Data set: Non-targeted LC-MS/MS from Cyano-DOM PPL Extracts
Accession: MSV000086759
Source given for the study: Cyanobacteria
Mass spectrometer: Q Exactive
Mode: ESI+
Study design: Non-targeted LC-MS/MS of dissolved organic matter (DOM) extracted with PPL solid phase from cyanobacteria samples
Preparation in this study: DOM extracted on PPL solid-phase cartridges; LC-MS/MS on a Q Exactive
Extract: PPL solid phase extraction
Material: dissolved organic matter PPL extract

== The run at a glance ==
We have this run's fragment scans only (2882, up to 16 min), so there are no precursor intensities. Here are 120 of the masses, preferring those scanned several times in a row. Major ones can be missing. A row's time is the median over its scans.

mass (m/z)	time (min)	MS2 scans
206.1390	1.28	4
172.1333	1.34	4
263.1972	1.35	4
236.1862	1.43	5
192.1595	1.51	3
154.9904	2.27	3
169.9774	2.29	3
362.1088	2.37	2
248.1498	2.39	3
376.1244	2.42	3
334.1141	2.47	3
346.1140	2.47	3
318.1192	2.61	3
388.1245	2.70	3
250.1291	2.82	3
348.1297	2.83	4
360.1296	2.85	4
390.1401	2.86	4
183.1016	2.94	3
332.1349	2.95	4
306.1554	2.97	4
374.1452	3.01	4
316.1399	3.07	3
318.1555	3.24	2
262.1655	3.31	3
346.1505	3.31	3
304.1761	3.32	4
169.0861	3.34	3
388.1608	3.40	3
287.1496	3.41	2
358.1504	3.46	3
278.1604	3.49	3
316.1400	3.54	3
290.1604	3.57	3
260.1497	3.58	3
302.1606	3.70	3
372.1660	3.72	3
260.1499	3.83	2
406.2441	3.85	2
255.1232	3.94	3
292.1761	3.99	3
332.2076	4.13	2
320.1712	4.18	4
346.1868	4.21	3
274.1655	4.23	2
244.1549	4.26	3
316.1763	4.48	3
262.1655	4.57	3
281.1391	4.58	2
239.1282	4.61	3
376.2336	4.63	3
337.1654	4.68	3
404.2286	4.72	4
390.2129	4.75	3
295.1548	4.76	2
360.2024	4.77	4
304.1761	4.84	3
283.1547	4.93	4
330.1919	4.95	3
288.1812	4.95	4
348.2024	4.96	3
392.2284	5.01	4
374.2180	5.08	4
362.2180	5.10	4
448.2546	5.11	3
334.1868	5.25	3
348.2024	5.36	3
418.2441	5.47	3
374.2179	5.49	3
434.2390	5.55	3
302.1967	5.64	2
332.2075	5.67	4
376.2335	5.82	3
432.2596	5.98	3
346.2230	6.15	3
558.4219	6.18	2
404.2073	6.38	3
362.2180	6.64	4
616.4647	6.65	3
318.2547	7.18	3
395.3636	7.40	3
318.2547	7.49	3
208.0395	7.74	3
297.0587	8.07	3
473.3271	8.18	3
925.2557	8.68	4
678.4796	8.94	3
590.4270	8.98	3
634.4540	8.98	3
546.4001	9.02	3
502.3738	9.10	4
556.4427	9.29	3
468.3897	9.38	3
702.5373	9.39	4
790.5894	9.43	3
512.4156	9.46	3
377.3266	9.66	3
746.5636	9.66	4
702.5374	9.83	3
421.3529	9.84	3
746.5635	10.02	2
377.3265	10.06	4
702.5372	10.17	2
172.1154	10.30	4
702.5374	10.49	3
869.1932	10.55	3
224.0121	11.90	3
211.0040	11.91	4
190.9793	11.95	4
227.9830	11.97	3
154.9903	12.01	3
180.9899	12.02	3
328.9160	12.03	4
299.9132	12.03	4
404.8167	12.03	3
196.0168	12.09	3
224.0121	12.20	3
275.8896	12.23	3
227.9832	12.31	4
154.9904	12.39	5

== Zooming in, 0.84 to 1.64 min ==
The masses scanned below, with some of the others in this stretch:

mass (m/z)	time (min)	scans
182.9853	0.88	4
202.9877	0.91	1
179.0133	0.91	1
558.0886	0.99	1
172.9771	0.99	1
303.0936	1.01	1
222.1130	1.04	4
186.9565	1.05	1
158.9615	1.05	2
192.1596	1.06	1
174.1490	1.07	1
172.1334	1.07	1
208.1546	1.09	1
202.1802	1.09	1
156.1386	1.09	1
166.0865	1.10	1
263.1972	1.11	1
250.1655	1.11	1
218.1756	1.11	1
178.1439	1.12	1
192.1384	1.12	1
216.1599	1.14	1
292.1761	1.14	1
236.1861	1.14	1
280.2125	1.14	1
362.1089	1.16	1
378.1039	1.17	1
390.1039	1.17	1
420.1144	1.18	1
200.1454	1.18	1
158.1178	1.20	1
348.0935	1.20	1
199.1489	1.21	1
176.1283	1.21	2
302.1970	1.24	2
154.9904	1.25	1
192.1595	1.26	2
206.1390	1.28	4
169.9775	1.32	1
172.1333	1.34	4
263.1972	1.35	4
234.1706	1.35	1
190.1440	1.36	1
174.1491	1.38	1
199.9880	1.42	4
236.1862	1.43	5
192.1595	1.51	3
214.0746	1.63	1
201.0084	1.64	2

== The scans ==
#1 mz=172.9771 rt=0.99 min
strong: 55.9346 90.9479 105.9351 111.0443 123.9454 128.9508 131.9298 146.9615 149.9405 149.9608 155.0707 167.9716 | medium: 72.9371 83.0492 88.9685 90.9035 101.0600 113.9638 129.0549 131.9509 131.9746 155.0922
Reads as inorganic or metal-containing ion. Confidence 0.80.

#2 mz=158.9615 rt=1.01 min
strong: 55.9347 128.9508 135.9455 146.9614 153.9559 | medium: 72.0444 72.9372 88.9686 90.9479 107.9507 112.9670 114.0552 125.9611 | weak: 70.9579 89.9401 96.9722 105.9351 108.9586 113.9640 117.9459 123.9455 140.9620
Reads as salt cluster ion. Confidence 0.80.

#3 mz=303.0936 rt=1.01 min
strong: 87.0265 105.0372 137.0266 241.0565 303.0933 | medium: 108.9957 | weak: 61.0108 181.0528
Candidate ion formulas, none certain: C12H20N2O3PS+, score 0.30.

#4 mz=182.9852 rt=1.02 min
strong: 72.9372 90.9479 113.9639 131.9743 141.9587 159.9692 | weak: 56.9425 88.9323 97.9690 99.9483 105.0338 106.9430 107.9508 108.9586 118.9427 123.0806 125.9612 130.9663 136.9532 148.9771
Reads as inorganic or metal-containing ion. Confidence 0.80.

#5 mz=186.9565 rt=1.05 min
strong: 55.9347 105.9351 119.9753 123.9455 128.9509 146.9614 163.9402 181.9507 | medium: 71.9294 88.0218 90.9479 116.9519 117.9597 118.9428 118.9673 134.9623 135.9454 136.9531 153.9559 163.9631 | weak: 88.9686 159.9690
Reads as inorganic or metal-containing ion. Confidence 0.80.

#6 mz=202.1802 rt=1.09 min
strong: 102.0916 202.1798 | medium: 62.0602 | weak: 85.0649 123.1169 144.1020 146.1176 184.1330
Likely 4-Hydroxy-1-(2-hydroxyethyl)-2,2,6,6-tetramethylpiperidine, CC1(C)CC(O)CC(C)(C)N1CCO (C11H23NO2, [M+H]+). Confidence 0.78.
Fragment ions:
m/z 202.1798 precursor
m/z 123.1169 C9H15+
m/z 102.0916 C5H12NO+
m/z 85.0649 C5H9O+
m/z 62.0602 C2H8NO+
Chance of each structure for C11H23NO2 [M+H]+:
4-Hydroxy-1-(2-hydroxyethyl)-2,2,6,6-tetramethylpiperidine, CC1(C)CC(O)CC(C)(C)N1CCO 0.78
1-(2-hydroxyethyl)-2,2,5,6-tetramethylpiperidin-4-ol, CC1C(O)CC(C)(C)N(CCO)C1C 0.04
1-(2-hydroxyethyl)-2,2,5,5-tetramethylpiperidin-4-ol, CC1(C)CN(CCO)C(C)(C)CC1O 0.04
none of these 0.14

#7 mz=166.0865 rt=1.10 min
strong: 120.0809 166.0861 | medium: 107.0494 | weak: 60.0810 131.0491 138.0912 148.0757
C9H11NO2, seen as [M+H]+. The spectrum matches Phenylalanine, NC(Cc1ccccc1)C(=O)O (MSI level 2).
Fragment ions:
m/z 166.0861 precursor
m/z 131.0491 C9H7O+ (loss of H2O + NH3)
m/z 120.0809 C8H10N+ (loss of CH2O2)
m/z 107.0494 C7H7O+ (loss of C2H5NO)

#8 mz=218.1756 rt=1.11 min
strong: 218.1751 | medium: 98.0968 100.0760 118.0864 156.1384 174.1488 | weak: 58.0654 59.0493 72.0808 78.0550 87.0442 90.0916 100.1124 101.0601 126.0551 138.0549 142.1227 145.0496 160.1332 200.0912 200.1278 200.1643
Ion formula C11H24NO3+; adduct and structure open. Confidence 0.98.
Fragment ions:
m/z 218.1751 precursor
m/z 200.1643 C11H22NO2+ (loss of H2O)
m/z 174.1488 C9H20NO2+ (loss of C2H4O)
m/z 160.1332 C8H18NO2+ (loss of C3H6O)
m/z 156.1384 C9H18NO+ (loss of C2H6O2)
m/z 142.1227 C8H16NO+ (loss of C3H8O2)
m/z 118.0864 C5H12NO2+
m/z 101.0601 C5H9O2+
m/z 100.1124 C6H14N+
m/z 100.0760 C5H10NO+
m/z 98.0968 C6H12N+
m/z 90.0916 C4H12NO+
m/z 87.0442 C4H7O2+
m/z 78.0550 C2H8NO2+
m/z 72.0808 C4H10N+
m/z 59.0493 C3H7O+
m/z 58.0654 C3H8N+

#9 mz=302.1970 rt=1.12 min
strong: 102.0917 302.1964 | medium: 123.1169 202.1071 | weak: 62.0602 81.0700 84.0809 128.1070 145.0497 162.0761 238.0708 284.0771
[M+H]+ of C15H27NO5; a weak lead is CC1(C)CC(OC(=O)CCC(=O)O)CC(C)(C)N1CCO or something close to it. Confidence 0.50.
Fragment ions:
m/z 302.1964 precursor
m/z 202.1071 C9H16NO4+
m/z 162.0761 C6H12NO4+
m/z 145.0497 C6H9O4+
m/z 123.1169 C9H15+
m/z 102.0917 C5H12NO+
m/z 81.0700 C6H9+
m/z 62.0602 C2H8NO+

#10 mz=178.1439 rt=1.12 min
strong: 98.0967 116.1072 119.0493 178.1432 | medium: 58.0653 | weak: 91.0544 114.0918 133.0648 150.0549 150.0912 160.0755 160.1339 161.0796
C8H20NO3+; most likely C8H19NO3 as [M+H]+. No structure assigned. Confidence 0.93. Class: Organooxygen compounds.
Fragment ions:
m/z 178.1432 precursor
m/z 160.1339 C8H18NO2+ (loss of H2O)
m/z 116.1072 C6H14NO+ (loss of C2H6O2)
m/z 98.0967 C6H12N+
m/z 91.0544 C7H7+
m/z 58.0653 C3H8N+

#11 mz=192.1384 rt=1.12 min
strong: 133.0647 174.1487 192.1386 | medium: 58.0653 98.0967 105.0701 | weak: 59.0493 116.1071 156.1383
Ion formula C12H18NO+; adduct and structure open. This scan alone may not settle the call. Confidence 0.95.
Fragment ions:
m/z 192.1386 precursor
m/z 133.0647 C9H9O+ (loss of C3H9N)
m/z 116.1071 C6H14NO+ (loss of C6H4)
m/z 105.0701 C8H9+ (loss of C4H9NO)
m/z 98.0967 C6H12N+ (loss of C6H6O)
m/z 59.0493 C3H7O+
m/z 58.0653 C3H8N+
Chance of each structure for C12H18NO [M]+:
(4-acetylphenyl)methyl-trimethylazanium, CC(=O)c1ccc(C[N+](C)(C)C)cc1 0.38
trimethyl-(2-oxo-3-phenylpropyl)azanium, C[N+](C)(C)CC(=O)Cc1ccccc1 0.04
trimethyl-(2-oxo-1-phenylpropyl)azanium, CC(=O)C(c1ccccc1)[N+](C)(C)C 0.04
none of these 0.54

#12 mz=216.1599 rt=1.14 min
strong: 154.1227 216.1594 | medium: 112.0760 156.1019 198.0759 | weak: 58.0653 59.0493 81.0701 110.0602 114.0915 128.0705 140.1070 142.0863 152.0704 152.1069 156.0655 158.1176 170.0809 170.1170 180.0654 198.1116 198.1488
C11H22NO3+; most likely C11H21NO3 as [M+H]+. No structure assigned. Confidence 0.96.
Fragment ions:
m/z 216.1594 precursor
m/z 198.1488 C11H20NO2+ (loss of H2O)
m/z 170.1170 C9H16NO2+ (loss of C2H6O)
m/z 158.1176 C8H16NO2+ (loss of C3H6O)
m/z 156.1019 C8H14NO2+ (loss of C3H8O)
m/z 154.1227 C9H16NO+ (loss of C2H6O2)
m/z 152.1069 C9H14NO+
m/z 142.0863 C7H12NO2+ (loss of C4H10O)
m/z 140.1070 C8H14NO+ (loss of C3H8O2)
m/z 128.0705 C6H10NO2+ (loss of C5H12O)
m/z 114.0915 C6H12NO+
m/z 112.0760 C6H10NO+
m/z 110.0602 C6H8NO+
m/z 81.0701 C6H9+
m/z 59.0493 C3H7O+
m/z 58.0653 C3H8N+

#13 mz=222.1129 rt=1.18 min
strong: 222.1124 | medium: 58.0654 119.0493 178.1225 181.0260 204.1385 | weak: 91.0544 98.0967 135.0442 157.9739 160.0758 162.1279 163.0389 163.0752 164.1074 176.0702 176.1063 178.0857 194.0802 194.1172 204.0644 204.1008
C12H16NO3+; most likely C12H15NO3 as [M+H]+. No structure assigned. Confidence 0.83.
Fragment ions:
m/z 222.1124 precursor
m/z 204.1008 C12H14NO2+ (loss of H2O)
m/z 194.1172 C11H16NO2+ (loss of CO)
m/z 194.0802 C10H12NO3+ (loss of C2H4)
m/z 178.1225 C11H16NO+ (loss of CO2)
m/z 178.0857 C10H12NO2+ (loss of C2H4O)
m/z 176.1063 C11H14NO+ (loss of CH2O2)
m/z 176.0702 C10H10NO2+ (loss of C2H6O)
m/z 164.1074 C10H14NO+ (loss of C2H2O2)
m/z 163.0752 C10H11O2+ (loss of C2H5NO)
m/z 163.0389 C9H7O3+ (loss of C3H9N)
m/z 160.0758 C10H10NO+ (loss of C2H6O2)
m/z 135.0442 C8H7O2+ (loss of C4H9NO)
m/z 119.0493 C8H7O+
m/z 98.0967 C6H12N+
m/z 91.0544 C7H7+
m/z 58.0654 C3H8N+

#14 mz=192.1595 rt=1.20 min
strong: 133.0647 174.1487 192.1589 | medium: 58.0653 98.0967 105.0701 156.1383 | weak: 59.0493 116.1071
Ion formula C9H22NO3+; adduct and structure open. Confidence 0.96.
Fragment ions:
m/z 192.1589 precursor
m/z 174.1487 C9H20NO2+ (loss of H2O)
m/z 156.1383 C9H18NO+ (loss of 2 H2O)
m/z 116.1071 C6H14NO+ (loss of C3H8O2)
m/z 105.0701 C8H9+
m/z 98.0967 C6H12N+
m/z 59.0493 C3H7O+
m/z 58.0653 C3H8N+

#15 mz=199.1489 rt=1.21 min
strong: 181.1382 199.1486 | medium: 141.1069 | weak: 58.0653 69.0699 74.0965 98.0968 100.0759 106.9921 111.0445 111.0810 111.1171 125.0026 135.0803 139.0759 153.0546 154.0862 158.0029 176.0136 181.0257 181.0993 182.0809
Best ion formula, uncertain: C15H19+. The call may need more than this one scan.

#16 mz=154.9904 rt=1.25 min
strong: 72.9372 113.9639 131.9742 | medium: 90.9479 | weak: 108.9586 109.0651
Reads as inorganic or metal-containing ion. Confidence 0.80.

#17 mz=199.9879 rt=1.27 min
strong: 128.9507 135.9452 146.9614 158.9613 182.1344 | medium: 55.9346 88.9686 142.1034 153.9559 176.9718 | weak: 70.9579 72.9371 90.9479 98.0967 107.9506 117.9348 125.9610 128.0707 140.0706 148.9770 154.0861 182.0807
Reads as inorganic or metal-containing ion. Confidence 0.80.

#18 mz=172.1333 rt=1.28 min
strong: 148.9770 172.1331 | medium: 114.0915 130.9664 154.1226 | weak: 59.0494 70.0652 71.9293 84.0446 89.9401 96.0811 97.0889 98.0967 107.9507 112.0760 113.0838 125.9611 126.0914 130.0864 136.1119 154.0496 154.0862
Ion formula C9H18NO2+; adduct and structure open.

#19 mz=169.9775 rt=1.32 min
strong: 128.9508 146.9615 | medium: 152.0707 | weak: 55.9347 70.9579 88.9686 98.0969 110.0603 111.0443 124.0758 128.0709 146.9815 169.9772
Reads as inorganic or metal-containing ion. Confidence 0.80.

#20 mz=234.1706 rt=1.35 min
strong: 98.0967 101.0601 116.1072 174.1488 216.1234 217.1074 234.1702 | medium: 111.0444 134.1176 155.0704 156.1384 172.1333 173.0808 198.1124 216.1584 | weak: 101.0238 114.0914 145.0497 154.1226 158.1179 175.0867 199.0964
C11H24NO4+; most likely C11H23NO4 as [M+H]+. No structure assigned. Confidence 0.94. Class: Carboxylic acids and derivatives.
Fragment ions:
m/z 234.1702 precursor
m/z 216.1584 C11H22NO3+ (loss of H2O)
m/z 174.1488 C9H20NO2+ (loss of C2H4O2)
m/z 172.1333 C9H18NO2+ (loss of C2H6O2)
m/z 158.1179 C8H16NO2+ (loss of C3H8O2)
m/z 156.1384 C9H18NO+ (loss of C2H6O3)
m/z 154.1226 C9H16NO+
m/z 134.1176 C6H16NO2+
m/z 116.1072 C6H14NO+
m/z 114.0914 C6H12NO+
m/z 111.0444 C6H7O2+
m/z 101.0601 C5H9O2+
m/z 101.0238 C4H5O3+
m/z 98.0967 C6H12N+

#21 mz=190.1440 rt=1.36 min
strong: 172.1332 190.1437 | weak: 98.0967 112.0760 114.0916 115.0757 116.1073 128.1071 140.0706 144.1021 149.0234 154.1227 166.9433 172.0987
C9H20NO3+; most likely C9H19NO3 as [M+H]+. No structure assigned. Confidence 0.94.
Fragment ions:
m/z 190.1437 precursor
m/z 172.1332 C9H18NO2+ (loss of H2O)
m/z 154.1227 C9H16NO+ (loss of 2 H2O)
m/z 144.1021 C7H14NO2+ (loss of C2H6O)
m/z 128.1071 C7H14NO+ (loss of C2H6O2)
m/z 116.1073 C6H14NO+ (loss of C3H6O2)
m/z 114.0916 C6H12NO+ (loss of C3H8O2)

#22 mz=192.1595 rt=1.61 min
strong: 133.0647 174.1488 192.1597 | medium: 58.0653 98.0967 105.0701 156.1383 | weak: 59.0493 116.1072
Ion formula C9H22NO3+; adduct and structure open. Confidence 0.96.
Fragment ions:
m/z 192.1597 precursor
m/z 174.1488 C9H20NO2+ (loss of H2O)
m/z 156.1383 C9H18NO+ (loss of 2 H2O)
m/z 116.1072 C6H14NO+ (loss of C3H8O2)
m/z 105.0701 C8H9+
m/z 98.0967 C6H12N+
m/z 59.0493 C3H7O+
m/z 58.0653 C3H8N+

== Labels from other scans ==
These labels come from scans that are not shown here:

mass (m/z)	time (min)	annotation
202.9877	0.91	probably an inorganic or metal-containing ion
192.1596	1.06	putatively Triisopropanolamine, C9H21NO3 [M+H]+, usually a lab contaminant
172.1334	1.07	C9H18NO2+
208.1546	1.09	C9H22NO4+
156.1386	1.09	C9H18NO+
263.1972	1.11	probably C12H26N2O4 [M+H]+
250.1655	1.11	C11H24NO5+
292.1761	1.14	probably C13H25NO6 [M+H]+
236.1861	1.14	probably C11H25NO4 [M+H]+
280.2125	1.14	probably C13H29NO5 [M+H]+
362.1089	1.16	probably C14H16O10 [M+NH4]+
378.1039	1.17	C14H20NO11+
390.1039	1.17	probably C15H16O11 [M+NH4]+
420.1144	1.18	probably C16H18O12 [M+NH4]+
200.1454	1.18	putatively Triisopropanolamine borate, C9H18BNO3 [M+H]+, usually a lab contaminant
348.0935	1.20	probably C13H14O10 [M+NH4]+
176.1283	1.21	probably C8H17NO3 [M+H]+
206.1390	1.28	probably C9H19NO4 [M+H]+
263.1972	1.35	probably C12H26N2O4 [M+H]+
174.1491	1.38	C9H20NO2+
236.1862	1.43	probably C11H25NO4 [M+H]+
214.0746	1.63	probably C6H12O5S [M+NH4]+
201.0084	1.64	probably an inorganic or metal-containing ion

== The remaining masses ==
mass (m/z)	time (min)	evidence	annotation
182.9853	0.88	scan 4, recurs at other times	probably an inorganic or metal-containing ion (perhaps background, or a peak's tail)
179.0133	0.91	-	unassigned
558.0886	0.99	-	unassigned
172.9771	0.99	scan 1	probably an inorganic or metal-containing ion
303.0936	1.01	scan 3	unassigned
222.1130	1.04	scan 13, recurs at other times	probably C12H15NO3 [M+H]+ (perhaps background, or a peak's tail)
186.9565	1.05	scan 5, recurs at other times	probably an inorganic or metal-containing ion (perhaps background, or a peak's tail)
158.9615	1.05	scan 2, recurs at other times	probably a salt cluster ion (perhaps background, or a peak's tail)
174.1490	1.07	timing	probably [M+H-H2O]+ of the molecule that gives 192.1596 (putatively Triisopropanolamine), usually a lab contaminant
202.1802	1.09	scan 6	likely 4-Hydroxy-1-(2-hydroxyethyl)-2,2,6,6-tetramethylpiperidine, C11H23NO2 [M+H]+, usually a lab contaminant
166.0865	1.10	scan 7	putatively Phenylalanine, C9H11NO2 [M+H]+
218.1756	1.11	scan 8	C11H24NO3+
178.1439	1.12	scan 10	probably C8H19NO3 [M+H]+
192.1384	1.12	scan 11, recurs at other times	probably C12H18NO+ (perhaps background, or a peak's tail)
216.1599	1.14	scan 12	probably C11H21NO3 [M+H]+
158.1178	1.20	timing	probably [M+H-H2O]+ of the molecule that gives 176.1283 (C8H17NO3)
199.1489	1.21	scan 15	tentatively C15H19+
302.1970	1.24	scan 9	tentatively CC1(C)CC(OC(=O)CCC(=O)O)CC(C)(C)N1CCO or an isomer, C15H27NO5 [M+H]+, usually a lab contaminant
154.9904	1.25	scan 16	probably an inorganic or metal-containing ion
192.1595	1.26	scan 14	C9H22NO3+
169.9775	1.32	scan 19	probably an inorganic or metal-containing ion
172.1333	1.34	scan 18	probably C9H18NO2+
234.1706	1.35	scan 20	probably C11H23NO4 [M+H]+
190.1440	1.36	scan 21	probably C9H19NO3 [M+H]+
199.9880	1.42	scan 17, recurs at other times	probably an inorganic or metal-containing ion (perhaps background, or a peak's tail)
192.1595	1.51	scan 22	C9H22NO3+

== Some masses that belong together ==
- At 1.06 min, 2 masses probably come from one molecule, putatively Triisopropanolamine (C9H21NO3), usually a lab contaminant: 192.1596 [M+H]+ and 174.1490 [M+H-H2O]+.
- At 1.21 min, 2 masses probably come from one molecule, C8H17NO3: 176.1283 [M+H]+ and 158.1178 [M+H-H2O]+.